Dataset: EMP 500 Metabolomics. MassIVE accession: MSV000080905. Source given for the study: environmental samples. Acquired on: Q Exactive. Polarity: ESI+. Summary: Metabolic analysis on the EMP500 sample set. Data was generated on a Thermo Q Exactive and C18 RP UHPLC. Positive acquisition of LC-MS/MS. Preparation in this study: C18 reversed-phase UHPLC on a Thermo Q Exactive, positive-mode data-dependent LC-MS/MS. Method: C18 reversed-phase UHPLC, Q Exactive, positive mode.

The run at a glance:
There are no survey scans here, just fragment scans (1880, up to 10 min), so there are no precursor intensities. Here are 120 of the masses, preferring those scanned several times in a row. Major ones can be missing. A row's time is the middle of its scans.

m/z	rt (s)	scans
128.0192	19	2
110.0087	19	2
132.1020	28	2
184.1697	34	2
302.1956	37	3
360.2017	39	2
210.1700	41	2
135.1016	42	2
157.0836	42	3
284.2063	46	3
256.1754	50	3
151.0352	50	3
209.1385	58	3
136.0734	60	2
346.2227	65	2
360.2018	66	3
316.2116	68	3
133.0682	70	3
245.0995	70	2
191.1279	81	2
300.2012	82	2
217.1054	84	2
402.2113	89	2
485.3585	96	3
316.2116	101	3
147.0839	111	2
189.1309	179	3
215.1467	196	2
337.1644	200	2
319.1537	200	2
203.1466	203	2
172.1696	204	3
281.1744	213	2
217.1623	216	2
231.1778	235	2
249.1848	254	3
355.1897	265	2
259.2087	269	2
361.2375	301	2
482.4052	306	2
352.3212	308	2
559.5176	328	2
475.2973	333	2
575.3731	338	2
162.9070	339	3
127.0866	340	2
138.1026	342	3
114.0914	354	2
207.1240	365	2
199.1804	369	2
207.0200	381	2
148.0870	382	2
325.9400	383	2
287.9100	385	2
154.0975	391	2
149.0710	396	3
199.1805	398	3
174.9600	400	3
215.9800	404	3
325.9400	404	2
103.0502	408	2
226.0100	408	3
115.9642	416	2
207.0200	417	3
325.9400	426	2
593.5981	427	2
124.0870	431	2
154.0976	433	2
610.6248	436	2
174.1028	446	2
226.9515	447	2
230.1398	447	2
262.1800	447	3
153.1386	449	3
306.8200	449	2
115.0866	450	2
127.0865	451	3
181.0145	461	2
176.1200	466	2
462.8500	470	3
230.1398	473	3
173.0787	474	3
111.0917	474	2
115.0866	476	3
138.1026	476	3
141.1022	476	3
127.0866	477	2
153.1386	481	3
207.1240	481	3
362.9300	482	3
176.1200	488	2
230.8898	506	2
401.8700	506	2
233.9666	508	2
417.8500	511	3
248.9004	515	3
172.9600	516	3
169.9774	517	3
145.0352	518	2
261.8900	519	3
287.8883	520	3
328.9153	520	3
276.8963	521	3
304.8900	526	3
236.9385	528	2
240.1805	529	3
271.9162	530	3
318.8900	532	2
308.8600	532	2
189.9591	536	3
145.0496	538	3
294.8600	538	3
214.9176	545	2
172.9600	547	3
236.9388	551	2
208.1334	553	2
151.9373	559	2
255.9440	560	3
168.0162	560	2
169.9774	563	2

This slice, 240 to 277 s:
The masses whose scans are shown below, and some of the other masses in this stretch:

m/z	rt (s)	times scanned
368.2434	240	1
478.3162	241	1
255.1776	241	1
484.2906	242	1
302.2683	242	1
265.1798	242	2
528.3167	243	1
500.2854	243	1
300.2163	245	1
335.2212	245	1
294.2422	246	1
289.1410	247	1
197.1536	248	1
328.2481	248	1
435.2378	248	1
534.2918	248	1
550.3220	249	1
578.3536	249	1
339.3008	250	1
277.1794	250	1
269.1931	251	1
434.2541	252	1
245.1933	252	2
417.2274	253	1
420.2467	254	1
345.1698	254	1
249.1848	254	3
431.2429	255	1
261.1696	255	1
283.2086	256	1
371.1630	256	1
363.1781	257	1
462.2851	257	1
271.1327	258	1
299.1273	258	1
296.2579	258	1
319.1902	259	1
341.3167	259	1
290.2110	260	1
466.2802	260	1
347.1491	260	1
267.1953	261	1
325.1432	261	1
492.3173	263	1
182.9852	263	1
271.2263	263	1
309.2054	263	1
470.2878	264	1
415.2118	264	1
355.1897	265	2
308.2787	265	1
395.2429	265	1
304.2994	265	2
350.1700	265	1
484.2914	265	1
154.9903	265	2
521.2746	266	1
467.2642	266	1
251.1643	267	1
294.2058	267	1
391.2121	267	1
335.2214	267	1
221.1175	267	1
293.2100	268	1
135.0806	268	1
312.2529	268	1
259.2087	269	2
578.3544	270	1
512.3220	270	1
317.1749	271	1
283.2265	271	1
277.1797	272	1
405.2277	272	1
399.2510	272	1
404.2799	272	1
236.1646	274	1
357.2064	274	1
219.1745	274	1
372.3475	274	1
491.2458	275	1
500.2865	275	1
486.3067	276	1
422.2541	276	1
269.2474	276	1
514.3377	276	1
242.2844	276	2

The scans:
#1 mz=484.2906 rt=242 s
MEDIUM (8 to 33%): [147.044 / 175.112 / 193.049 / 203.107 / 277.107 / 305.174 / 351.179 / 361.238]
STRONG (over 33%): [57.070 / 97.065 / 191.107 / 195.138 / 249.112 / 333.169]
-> Likely formula C25H38O8 ([M+NH4]+, ion C25H42NO8+).
Annotated peaks:
57.070 C4H9+
97.065 C6H9O+
147.044 C9H7O2+
175.112 C12H15O+
191.107 C12H15O2+
193.049 C10H9O4+
195.138 C12H19O2+
203.107 C13H15O2+
249.112 C14H17O4+
305.174 C18H25O4+
351.179 C19H27O6+
361.238 C22H33O4+

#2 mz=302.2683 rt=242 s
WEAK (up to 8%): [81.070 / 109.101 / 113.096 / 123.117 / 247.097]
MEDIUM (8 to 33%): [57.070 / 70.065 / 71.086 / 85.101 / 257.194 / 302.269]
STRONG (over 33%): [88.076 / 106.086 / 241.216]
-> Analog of Lauryl diethanolamide (CCCCCCCCCCCC(=O)N(CCO)CCO); mass difference +14.0157, +CH2. Likely C17H35NO3, observed as [M+H]+. Most simply one more CH2 (methylated form or homolog), position undetermined. The scaffold is a hypothesis.
Annotated peaks:
57.070 C4H9+
70.065 C4H8N+
71.086 C5H11+
81.070 C6H9+
85.101 C6H13+
88.076 C4H10NO+
106.086 C4H12NO2+
109.101 C8H13+
123.117 C9H15+
241.216 C15H29O2+
302.269 precursor

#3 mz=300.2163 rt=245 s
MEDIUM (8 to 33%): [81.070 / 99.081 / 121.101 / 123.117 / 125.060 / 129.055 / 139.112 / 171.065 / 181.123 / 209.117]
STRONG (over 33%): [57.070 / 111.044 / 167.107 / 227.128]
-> The ion is C16H30NO4+.
Annotated peaks:
57.070 C4H9+
81.070 C6H9+
99.081 C6H11O+
111.044 C6H7O2+
121.101 C9H13+
123.117 C9H15+
125.060 C7H9O2+
129.055 C6H9O3+
139.112 C9H15O+
167.107 C10H15O2+
171.065 C8H11O4+
181.123 C11H17O2+
227.128 C12H19O4+

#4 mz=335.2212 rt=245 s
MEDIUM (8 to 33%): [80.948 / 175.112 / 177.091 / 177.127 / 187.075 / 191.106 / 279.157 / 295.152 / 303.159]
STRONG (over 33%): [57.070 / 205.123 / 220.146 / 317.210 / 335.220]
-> The ion is C20H31O4+.
Annotated peaks:
57.070 C4H9+
175.112 C12H15O+
177.091 C11H13O2+
177.127 C12H17O+
191.106 C12H15O2+
205.123 C13H17O2+
220.146 C14H20O2+•
317.210 C20H29O3+
335.220 precursor

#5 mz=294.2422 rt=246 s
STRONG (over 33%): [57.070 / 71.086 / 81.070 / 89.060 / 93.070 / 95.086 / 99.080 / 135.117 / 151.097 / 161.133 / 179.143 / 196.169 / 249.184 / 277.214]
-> The ion is C18H32NO2+.
Annotated peaks:
57.070 C4H9+
71.086 C5H11+
81.070 C6H9+
93.070 C7H9+
95.086 C7H11+
99.080 C6H11O+
135.117 C10H15+
161.133 C12H17+
179.143 C12H19O+
196.169 C12H22NO+
249.184 C16H25O2+

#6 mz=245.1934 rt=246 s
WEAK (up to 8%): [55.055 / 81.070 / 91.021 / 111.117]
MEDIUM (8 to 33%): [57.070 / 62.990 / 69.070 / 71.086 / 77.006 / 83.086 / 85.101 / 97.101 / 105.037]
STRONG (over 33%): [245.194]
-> Likely formula C14H28OS ([M+H]+, ion C14H29OS+).
Annotated peaks:
55.055 C4H7+
57.070 C4H9+
62.990 CH3OS+
69.070 C5H9+
71.086 C5H11+
77.006 C2H5OS+
81.070 C6H9+
83.086 C6H11+
85.101 C6H13+
91.021 C3H7OS+
97.101 C7H13+
105.037 C4H9OS+
111.117 C8H15+
245.194 precursor

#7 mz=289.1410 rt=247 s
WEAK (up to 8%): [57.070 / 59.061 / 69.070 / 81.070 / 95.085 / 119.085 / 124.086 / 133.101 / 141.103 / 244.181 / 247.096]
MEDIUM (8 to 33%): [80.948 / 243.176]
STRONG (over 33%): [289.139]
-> By mass alone: 141.103 C7H13N2O+, 133.101 C10H13+, 124.086 C6H10N3+, 95.085 C7H11+, 81.070 C6H9+, 69.070 C5H9+, 59.061 C2H7N2+, 57.070 C4H9+. No formula scored well. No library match.

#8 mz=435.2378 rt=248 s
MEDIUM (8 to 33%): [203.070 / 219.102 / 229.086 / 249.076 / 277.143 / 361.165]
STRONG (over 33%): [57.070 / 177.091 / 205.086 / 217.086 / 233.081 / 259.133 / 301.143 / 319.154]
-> Ion formula probably C24H35O7+.
Annotated peaks:
57.070 C4H9+
177.091 C11H13O2+
203.070 C12H11O3+
205.086 C12H13O3+
217.086 C13H13O3+
219.102 C13H15O3+
229.086 C14H13O3+
233.081 C13H13O4+
249.076 C13H13O5+
259.133 C16H19O3+
277.143 C16H21O4+
301.143 C18H21O4+
319.154 C18H23O5+
361.165 C20H25O6+

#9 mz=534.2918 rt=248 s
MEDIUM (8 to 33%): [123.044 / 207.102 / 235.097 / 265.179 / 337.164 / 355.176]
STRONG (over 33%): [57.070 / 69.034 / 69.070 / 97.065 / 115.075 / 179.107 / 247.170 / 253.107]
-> Likely formula C25H40O11 ([M+NH4]+, ion C25H44NO11+).
Annotated peaks:
57.070 C4H9+
69.034 C4H5O+
69.070 C5H9+
97.065 C6H9O+
115.075 C6H11O2+
123.044 C7H7O2+
179.107 C11H15O2+
207.102 C12H15O3+
235.097 C13H15O4+
247.170 C16H23O2+
253.107 C13H17O5+
265.179 C16H25O3+
355.176 C18H27O7+

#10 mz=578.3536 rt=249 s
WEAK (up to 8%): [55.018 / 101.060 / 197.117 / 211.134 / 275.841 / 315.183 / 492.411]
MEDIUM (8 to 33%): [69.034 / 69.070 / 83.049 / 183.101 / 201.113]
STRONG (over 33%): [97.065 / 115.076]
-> Likely formula C28H48O11 ([M+NH4]+, ion C28H52NO11+). Class: Carboxylic acids and derivatives.
Annotated peaks:
55.018 C3H3O+
69.034 C4H5O+
69.070 C5H9+
83.049 C5H7O+
97.065 C6H9O+
101.060 C5H9O2+
115.076 C6H11O2+
183.101 C10H15O3+
197.117 C11H17O3+
201.113 C10H17O4+
211.134 C12H19O3+

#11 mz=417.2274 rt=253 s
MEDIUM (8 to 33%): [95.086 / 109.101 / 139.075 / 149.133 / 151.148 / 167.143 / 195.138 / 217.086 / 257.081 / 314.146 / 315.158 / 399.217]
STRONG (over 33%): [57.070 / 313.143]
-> The ion is C24H33O6+.
Annotated peaks:
57.070 C4H9+
95.086 C7H11+
109.101 C8H13+
139.075 C8H11O2+
149.133 C11H17+
151.148 C11H19+
167.143 C11H19O+
195.138 C12H19O2+
217.086 C13H13O3+
257.081 C15H13O4+
313.143 C19H21O4+
315.158 C19H23O4+
399.217 C24H31O5+

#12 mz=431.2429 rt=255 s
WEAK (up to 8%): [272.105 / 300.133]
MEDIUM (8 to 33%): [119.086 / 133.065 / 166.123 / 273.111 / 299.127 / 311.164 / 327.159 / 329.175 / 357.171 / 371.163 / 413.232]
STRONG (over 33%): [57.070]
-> The ion is C25H35O6+.
Annotated peaks:
57.070 C4H9+
119.086 C9H11+
133.065 C9H9O+
273.111 C16H17O4+
299.127 C18H19O4+
311.164 C20H23O3+
327.159 C20H23O4+
329.175 C20H25O4+
357.171 C21H25O5+
413.232 C25H33O5+

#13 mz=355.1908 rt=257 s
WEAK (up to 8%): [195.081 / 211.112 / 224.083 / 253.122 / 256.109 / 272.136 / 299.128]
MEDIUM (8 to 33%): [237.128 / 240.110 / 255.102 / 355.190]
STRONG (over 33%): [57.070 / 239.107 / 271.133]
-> The ion is C22H27O4+.
Annotated peaks:
57.070 C4H9+
195.081 C14H11O+
211.112 C15H15O+
237.128 C17H17O+
239.107 C16H15O2+
253.122 C17H17O2+
255.102 C16H15O3+
271.133 C17H19O3+
299.128 C18H19O4+
355.190 precursor

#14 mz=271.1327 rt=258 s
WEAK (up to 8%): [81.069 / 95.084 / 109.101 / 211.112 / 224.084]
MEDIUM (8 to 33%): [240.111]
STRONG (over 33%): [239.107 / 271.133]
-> The ion is C17H19O3+.
Annotated peaks:
109.101 C8H13+
211.112 C15H15O+
239.107 C16H15O2+
271.133 precursor

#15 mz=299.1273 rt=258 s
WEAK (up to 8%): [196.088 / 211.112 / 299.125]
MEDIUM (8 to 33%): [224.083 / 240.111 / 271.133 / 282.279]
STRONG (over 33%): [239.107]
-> The ion is C18H19O4+.
Annotated peaks:
211.112 C15H15O+
224.083 C15H12O2+•
239.107 C16H15O2+
271.133 C17H19O3+
299.125 precursor

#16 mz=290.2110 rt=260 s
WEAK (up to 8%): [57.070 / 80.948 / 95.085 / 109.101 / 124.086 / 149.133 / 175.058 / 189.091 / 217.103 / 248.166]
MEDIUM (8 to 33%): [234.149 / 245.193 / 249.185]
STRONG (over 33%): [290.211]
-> Ion formula probably C18H28NO2+. This ion alone may not settle the call.
Annotated peaks:
57.070 C4H9+
95.085 C7H11+
109.101 C8H13+
149.133 C11H17+
189.091 C12H13O2+
234.149 C14H20NO2+
248.166 C15H22NO2+
249.185 C16H25O2+
290.211 precursor

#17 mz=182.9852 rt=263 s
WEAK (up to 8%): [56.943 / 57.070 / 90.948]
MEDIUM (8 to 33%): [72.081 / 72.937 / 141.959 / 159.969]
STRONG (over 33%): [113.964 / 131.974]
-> Likely inorganic or metal-containing ion.

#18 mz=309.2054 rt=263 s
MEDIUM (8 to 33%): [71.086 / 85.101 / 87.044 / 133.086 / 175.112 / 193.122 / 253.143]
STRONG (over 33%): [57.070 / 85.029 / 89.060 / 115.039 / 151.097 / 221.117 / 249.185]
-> Likely formula C18H28O4 ([M+H]+, ion C18H29O4+).
Annotated peaks:
57.070 C4H9+
71.086 C5H11+
85.029 C4H5O2+
85.101 C6H13+
87.044 C4H7O2+
115.039 C5H7O3+
151.097 C6H15O4+
175.112 C12H15O+
193.122 C12H17O2+
221.117 C13H17O3+
249.185 C16H25O2+
253.143 C14H21O4+

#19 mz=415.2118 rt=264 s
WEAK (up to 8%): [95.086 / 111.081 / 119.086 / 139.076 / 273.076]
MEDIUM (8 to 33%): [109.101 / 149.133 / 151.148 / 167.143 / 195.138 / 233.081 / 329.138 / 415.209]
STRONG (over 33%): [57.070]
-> Ion formula probably C24H31O6+.
Annotated peaks:
57.070 C4H9+
95.086 C7H11+
109.101 C8H13+
111.081 C7H11O+
119.086 C9H11+
139.076 C8H11O2+
149.133 C11H17+
151.148 C11H19+
167.143 C11H19O+
195.138 C12H19O2+
233.081 C13H13O4+
273.076 C15H13O5+
329.138 C19H21O5+
415.209 precursor

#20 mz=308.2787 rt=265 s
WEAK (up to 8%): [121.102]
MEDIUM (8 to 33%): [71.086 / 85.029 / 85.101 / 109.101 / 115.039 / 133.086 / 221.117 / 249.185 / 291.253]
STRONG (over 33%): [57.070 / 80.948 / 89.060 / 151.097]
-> Ion formula probably C16H38NO4+. Class: Organooxygen compounds.
Ranked candidates for C16H34O4 [M+NH4]+:
2-[2-(2-decoxyethoxy)ethoxy]ethanol, CCCCCCCCCCOCCOCCOCCO (0.34)
2-[2-[2-(8-methylnonoxy)ethoxy]ethoxy]ethanol, CC(C)CCCCCCCOCCOCCOCCO (0.04)
none of these (0.62)
Annotated peaks:
57.070 C4H9+
71.086 C5H11+
85.029 C4H5O2+
85.101 C6H13+
109.101 C8H13+
121.102 C9H13+
151.097 C6H15O4+
291.253 C16H35O4+

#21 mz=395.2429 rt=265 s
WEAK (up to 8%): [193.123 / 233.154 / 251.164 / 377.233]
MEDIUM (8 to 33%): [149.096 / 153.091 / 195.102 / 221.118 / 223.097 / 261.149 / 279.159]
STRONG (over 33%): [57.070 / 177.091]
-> Ion formula probably C22H35O6+. This ion alone may not settle the call.
Annotated peaks:
57.070 C4H9+
149.096 C10H13O+
153.091 C9H13O2+
177.091 C11H13O2+
193.123 C12H17O2+
195.102 C11H15O3+
221.118 C13H17O3+
223.097 C12H15O4+
233.154 C15H21O2+
251.164 C15H23O3+
261.149 C16H21O3+
279.159 C16H23O4+
377.233 C22H33O5+

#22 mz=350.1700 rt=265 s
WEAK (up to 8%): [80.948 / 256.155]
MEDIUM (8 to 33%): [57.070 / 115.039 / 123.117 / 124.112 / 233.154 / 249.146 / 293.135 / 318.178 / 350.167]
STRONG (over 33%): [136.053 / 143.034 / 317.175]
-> By mass alone: 124.112 C8H14N+, 123.117 C9H15+, 115.039 C5H7O3+, 57.070 C4H9+. Formula candidates: C17H24N3O5+ 0.10. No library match.

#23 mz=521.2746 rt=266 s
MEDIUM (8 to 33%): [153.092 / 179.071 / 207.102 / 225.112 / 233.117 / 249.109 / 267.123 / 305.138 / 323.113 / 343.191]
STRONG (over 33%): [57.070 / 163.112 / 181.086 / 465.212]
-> Ion formula probably C28H41O9+.
Annotated peaks:
57.070 C4H9+
153.092 C9H13O2+
163.112 C11H15O+
179.071 C10H11O3+
181.086 C10H13O3+
207.102 C12H15O3+
225.112 C12H17O4+
233.117 C14H17O3+
267.123 C14H19O5+
305.138 C17H21O5+
323.113 C16H19O7+
343.191 C21H27O4+
465.212 C24H33O9+

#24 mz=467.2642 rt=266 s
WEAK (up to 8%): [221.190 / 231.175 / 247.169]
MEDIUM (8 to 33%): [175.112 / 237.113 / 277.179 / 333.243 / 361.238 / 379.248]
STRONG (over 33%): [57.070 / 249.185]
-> Ion formula probably C25H39O8+. This scan alone may not settle the call.
Annotated peaks:
57.070 C4H9+
175.112 C12H15O+
221.190 C15H25O+
231.175 C16H23O+
237.113 C13H17O4+
247.169 C16H23O2+
249.185 C16H25O2+
277.179 C17H25O3+
333.243 C21H33O3+
361.238 C22H33O4+
379.248 C22H35O5+

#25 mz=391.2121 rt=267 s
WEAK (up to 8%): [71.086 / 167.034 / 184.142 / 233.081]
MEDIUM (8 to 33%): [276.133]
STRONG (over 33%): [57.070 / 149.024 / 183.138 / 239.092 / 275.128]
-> Ion formula probably C22H31O6+.
Annotated peaks:
57.070 C4H9+
71.086 C5H11+
149.024 C8H5O3+
167.034 C8H7O4+
183.138 C11H19O2+
233.081 C13H13O4+
239.092 C12H15O5+
275.128 C16H19O4+

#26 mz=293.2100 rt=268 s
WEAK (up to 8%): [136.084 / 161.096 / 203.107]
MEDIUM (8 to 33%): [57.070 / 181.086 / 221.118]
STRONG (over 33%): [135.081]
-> Ion formula probably C18H29O3+.
Annotated peaks:
57.070 C4H9+
135.081 C9H11O+
161.096 C11H13O+
181.086 C10H13O3+
221.118 C13H17O3+

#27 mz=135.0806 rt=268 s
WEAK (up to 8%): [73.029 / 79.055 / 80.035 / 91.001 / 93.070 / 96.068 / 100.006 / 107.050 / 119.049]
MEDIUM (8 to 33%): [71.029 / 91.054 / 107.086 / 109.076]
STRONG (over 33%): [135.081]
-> Likely formula C9H10O ([M+H]+, ion C9H11O+).

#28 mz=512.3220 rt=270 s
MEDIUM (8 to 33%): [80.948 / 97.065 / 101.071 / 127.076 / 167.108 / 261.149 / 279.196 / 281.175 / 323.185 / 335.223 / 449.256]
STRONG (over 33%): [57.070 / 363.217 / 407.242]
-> Likely formula C27H42O8 ([M+NH4]+, ion C27H46NO8+).
Annotated peaks:
57.070 C4H9+
97.065 C6H9O+
127.076 C7H11O2+
167.108 C10H15O2+
261.149 C16H21O3+
279.196 C17H27O3+
281.175 C16H25O4+
323.185 C18H27O5+
335.223 C20H31O4+
363.217 C21H31O5+
407.242 C23H35O6+
449.256 C25H37O7+

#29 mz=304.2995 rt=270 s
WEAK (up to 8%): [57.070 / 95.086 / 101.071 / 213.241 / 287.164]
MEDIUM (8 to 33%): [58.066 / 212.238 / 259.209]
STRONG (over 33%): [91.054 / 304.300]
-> [M]+ of C21H38N; a weak lead is Benzododecinium, CCCCCCCCCCCC[N+](C)(C)Cc1ccccc1 or something close to it.
Annotated peaks:
57.070 C4H9+
58.066 C3H8N+
91.054 C7H7+
95.086 C7H11+
212.238 C14H30N+
304.300 precursor

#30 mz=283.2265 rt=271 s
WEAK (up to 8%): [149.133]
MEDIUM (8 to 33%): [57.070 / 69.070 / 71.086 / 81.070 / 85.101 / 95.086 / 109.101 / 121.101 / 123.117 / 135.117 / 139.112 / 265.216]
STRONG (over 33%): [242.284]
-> The ion is C17H31O3+. This scan alone may not settle the call.
Annotated peaks:
57.070 C4H9+
69.070 C5H9+
71.086 C5H11+
81.070 C6H9+
85.101 C6H13+
95.086 C7H11+
109.101 C8H13+
121.101 C9H13+
123.117 C9H15+
135.117 C10H15+
139.112 C9H15O+
149.133 C11H17+
265.216 C17H29O2+

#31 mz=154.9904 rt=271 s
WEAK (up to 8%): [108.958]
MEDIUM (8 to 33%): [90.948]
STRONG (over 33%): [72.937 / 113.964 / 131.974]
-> Likely inorganic or metal-containing ion.

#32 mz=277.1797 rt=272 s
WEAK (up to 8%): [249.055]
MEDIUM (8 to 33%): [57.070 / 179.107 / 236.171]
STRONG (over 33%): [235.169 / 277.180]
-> Likely formula C17H24O3 ([M+H]+, ion C17H25O3+).
Ranked candidates for C17H24O3 [M+H]+:
(2,6-ditert-butyl-4-formylphenyl) acetate, CC(=O)Oc1c(C(C)(C)C)cc(C=O)cc1C(C)(C)C (0.37)
(3,6-ditert-butyl-2-formylphenyl) acetate, CC(=O)Oc1c(C(C)(C)C)ccc(C(C)(C)C)c1C=O (0.05)
(2,4-ditert-butyl-6-formylphenyl) acetate, CC(=O)Oc1c(C=O)cc(C(C)(C)C)cc1C(C)(C)C (0.04)
none of these (0.54)
Annotated peaks:
57.070 C4H9+
179.107 C11H15O2+
235.169 C15H23O2+
277.180 precursor

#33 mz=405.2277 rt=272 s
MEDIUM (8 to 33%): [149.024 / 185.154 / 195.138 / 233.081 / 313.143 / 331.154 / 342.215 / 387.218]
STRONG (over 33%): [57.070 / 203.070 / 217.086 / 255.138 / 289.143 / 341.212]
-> Ion formula probably C23H33O6+.
Annotated peaks:
57.070 C4H9+
149.024 C8H5O3+
185.154 C11H21O2+
195.138 C12H19O2+
203.070 C12H11O3+
217.086 C13H13O3+
233.081 C13H13O4+
255.138 C17H19O2+
289.143 C17H21O4+
331.154 C19H23O5+
341.212 C22H29O3+
387.218 C23H31O5+

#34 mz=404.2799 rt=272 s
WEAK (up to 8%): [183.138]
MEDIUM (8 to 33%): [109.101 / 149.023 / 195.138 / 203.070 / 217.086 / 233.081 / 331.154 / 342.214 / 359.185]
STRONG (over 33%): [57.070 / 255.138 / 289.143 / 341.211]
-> Ion formula probably C24H38NO4+.
Annotated peaks:
57.070 C4H9+
109.101 C8H13+
149.023 C8H5O3+
183.138 C11H19O2+
195.138 C12H19O2+
203.070 C12H11O3+
217.086 C13H13O3+
233.081 C13H13O4+
289.143 C17H21O4+
341.211 C22H29O3+

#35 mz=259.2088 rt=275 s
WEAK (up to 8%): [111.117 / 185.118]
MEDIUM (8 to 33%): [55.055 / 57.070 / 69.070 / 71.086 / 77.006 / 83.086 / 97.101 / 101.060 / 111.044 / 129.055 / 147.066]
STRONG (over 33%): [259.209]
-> Ion formula probably C15H31OS+.
Annotated peaks:
55.055 C4H7+
57.070 C4H9+
69.070 C5H9+
71.086 C5H11+
77.006 C2H5OS+
83.086 C6H11+
97.101 C7H13+
111.117 C8H15+
259.209 precursor

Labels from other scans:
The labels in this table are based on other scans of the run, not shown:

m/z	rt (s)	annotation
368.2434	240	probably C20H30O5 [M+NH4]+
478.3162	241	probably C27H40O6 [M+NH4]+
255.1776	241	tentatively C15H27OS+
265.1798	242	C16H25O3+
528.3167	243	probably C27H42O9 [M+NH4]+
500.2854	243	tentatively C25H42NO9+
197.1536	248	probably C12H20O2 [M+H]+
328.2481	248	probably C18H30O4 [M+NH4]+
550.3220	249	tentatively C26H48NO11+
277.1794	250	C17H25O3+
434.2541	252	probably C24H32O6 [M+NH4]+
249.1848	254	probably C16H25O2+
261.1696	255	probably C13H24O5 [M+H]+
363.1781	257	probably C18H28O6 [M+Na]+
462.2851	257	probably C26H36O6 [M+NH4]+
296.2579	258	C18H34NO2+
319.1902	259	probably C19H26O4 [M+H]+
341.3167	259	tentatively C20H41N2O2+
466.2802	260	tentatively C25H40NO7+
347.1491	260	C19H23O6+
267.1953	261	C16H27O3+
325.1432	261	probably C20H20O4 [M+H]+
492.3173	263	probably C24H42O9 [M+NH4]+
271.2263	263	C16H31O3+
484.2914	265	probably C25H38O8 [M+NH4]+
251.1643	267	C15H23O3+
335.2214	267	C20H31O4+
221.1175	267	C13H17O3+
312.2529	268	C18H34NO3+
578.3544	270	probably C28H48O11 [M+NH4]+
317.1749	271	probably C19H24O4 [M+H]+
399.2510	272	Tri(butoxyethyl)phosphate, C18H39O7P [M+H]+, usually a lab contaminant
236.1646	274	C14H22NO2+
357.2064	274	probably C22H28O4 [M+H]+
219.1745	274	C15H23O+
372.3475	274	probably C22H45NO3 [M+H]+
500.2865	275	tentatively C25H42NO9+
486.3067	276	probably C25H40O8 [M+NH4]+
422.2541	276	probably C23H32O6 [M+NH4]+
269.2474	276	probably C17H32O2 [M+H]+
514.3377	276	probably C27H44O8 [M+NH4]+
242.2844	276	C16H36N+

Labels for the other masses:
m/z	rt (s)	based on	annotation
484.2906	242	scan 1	probably C25H38O8 [M+NH4]+
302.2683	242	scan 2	probably C17H35NO3 [M+H]+
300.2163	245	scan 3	C16H30NO4+
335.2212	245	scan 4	C20H31O4+
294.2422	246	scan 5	C18H32NO2+
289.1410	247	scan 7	unlabelled
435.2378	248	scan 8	tentatively C24H35O7+
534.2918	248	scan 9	probably C25H40O11 [M+NH4]+
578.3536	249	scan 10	probably C28H48O11 [M+NH4]+
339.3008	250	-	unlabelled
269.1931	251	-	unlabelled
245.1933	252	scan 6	probably C14H28OS [M+H]+
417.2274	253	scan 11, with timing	probably [M+H]+ of the molecule that gives 434.2541 (C24H32O6)
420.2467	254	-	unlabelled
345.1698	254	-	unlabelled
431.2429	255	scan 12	C25H35O6+
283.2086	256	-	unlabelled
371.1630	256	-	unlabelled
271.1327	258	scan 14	C17H19O3+
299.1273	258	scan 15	C18H19O4+
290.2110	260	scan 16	tentatively C18H28NO2+
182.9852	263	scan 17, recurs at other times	probably an inorganic or metal-containing ion (perhaps background, or a peak's tail)
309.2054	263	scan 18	probably C18H28O4 [M+H]+
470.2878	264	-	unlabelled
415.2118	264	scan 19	tentatively C24H31O6+
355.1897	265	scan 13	C22H27O4+
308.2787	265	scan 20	tentatively C16H38NO4+
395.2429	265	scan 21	tentatively C22H35O6+
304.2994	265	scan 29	tentatively Benzododecinium or an isomer, C21H38N [M]+, usually a lab contaminant
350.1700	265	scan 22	unlabelled
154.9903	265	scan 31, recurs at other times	probably an inorganic or metal-containing ion (perhaps background, or a peak's tail)
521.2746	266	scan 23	tentatively C28H41O9+
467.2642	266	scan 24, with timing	probably [M+H]+ of the molecule that gives 484.2914 (C25H38O8)
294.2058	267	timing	probably [M+NH4]+ of the molecule that gives 277.1797 (C17H24O3)
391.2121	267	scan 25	tentatively C22H31O6+
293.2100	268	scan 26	tentatively C18H29O3+
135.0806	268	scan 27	probably C9H10O [M+H]+
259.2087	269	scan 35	tentatively C15H31OS+
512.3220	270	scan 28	probably C27H42O8 [M+NH4]+
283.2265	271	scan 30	probably C17H31O3+
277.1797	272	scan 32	probably C17H24O3 [M+H]+
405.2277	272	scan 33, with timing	probably [M+H]+ of the molecule that gives 422.2541 (C23H32O6)
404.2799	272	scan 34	tentatively C24H38NO4+
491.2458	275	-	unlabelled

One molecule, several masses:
- At 252 s, 2 masses probably come from one molecule, C24H32O6: 434.2541 [M+NH4]+ and 417.2274 [M+H]+.
- At 265 s, 2 masses probably come from one molecule, C25H38O8: 484.2914 [M+NH4]+ and 467.2642 [M+H]+.
- At 272 s, 2 masses probably come from one molecule, C17H24O3: 277.1797 [M+H]+ and 294.2058 [M+NH4]+.
- At 276 s, 2 masses probably come from one molecule, C23H32O6: 422.2541 [M+NH4]+ and 405.2277 [M+H]+.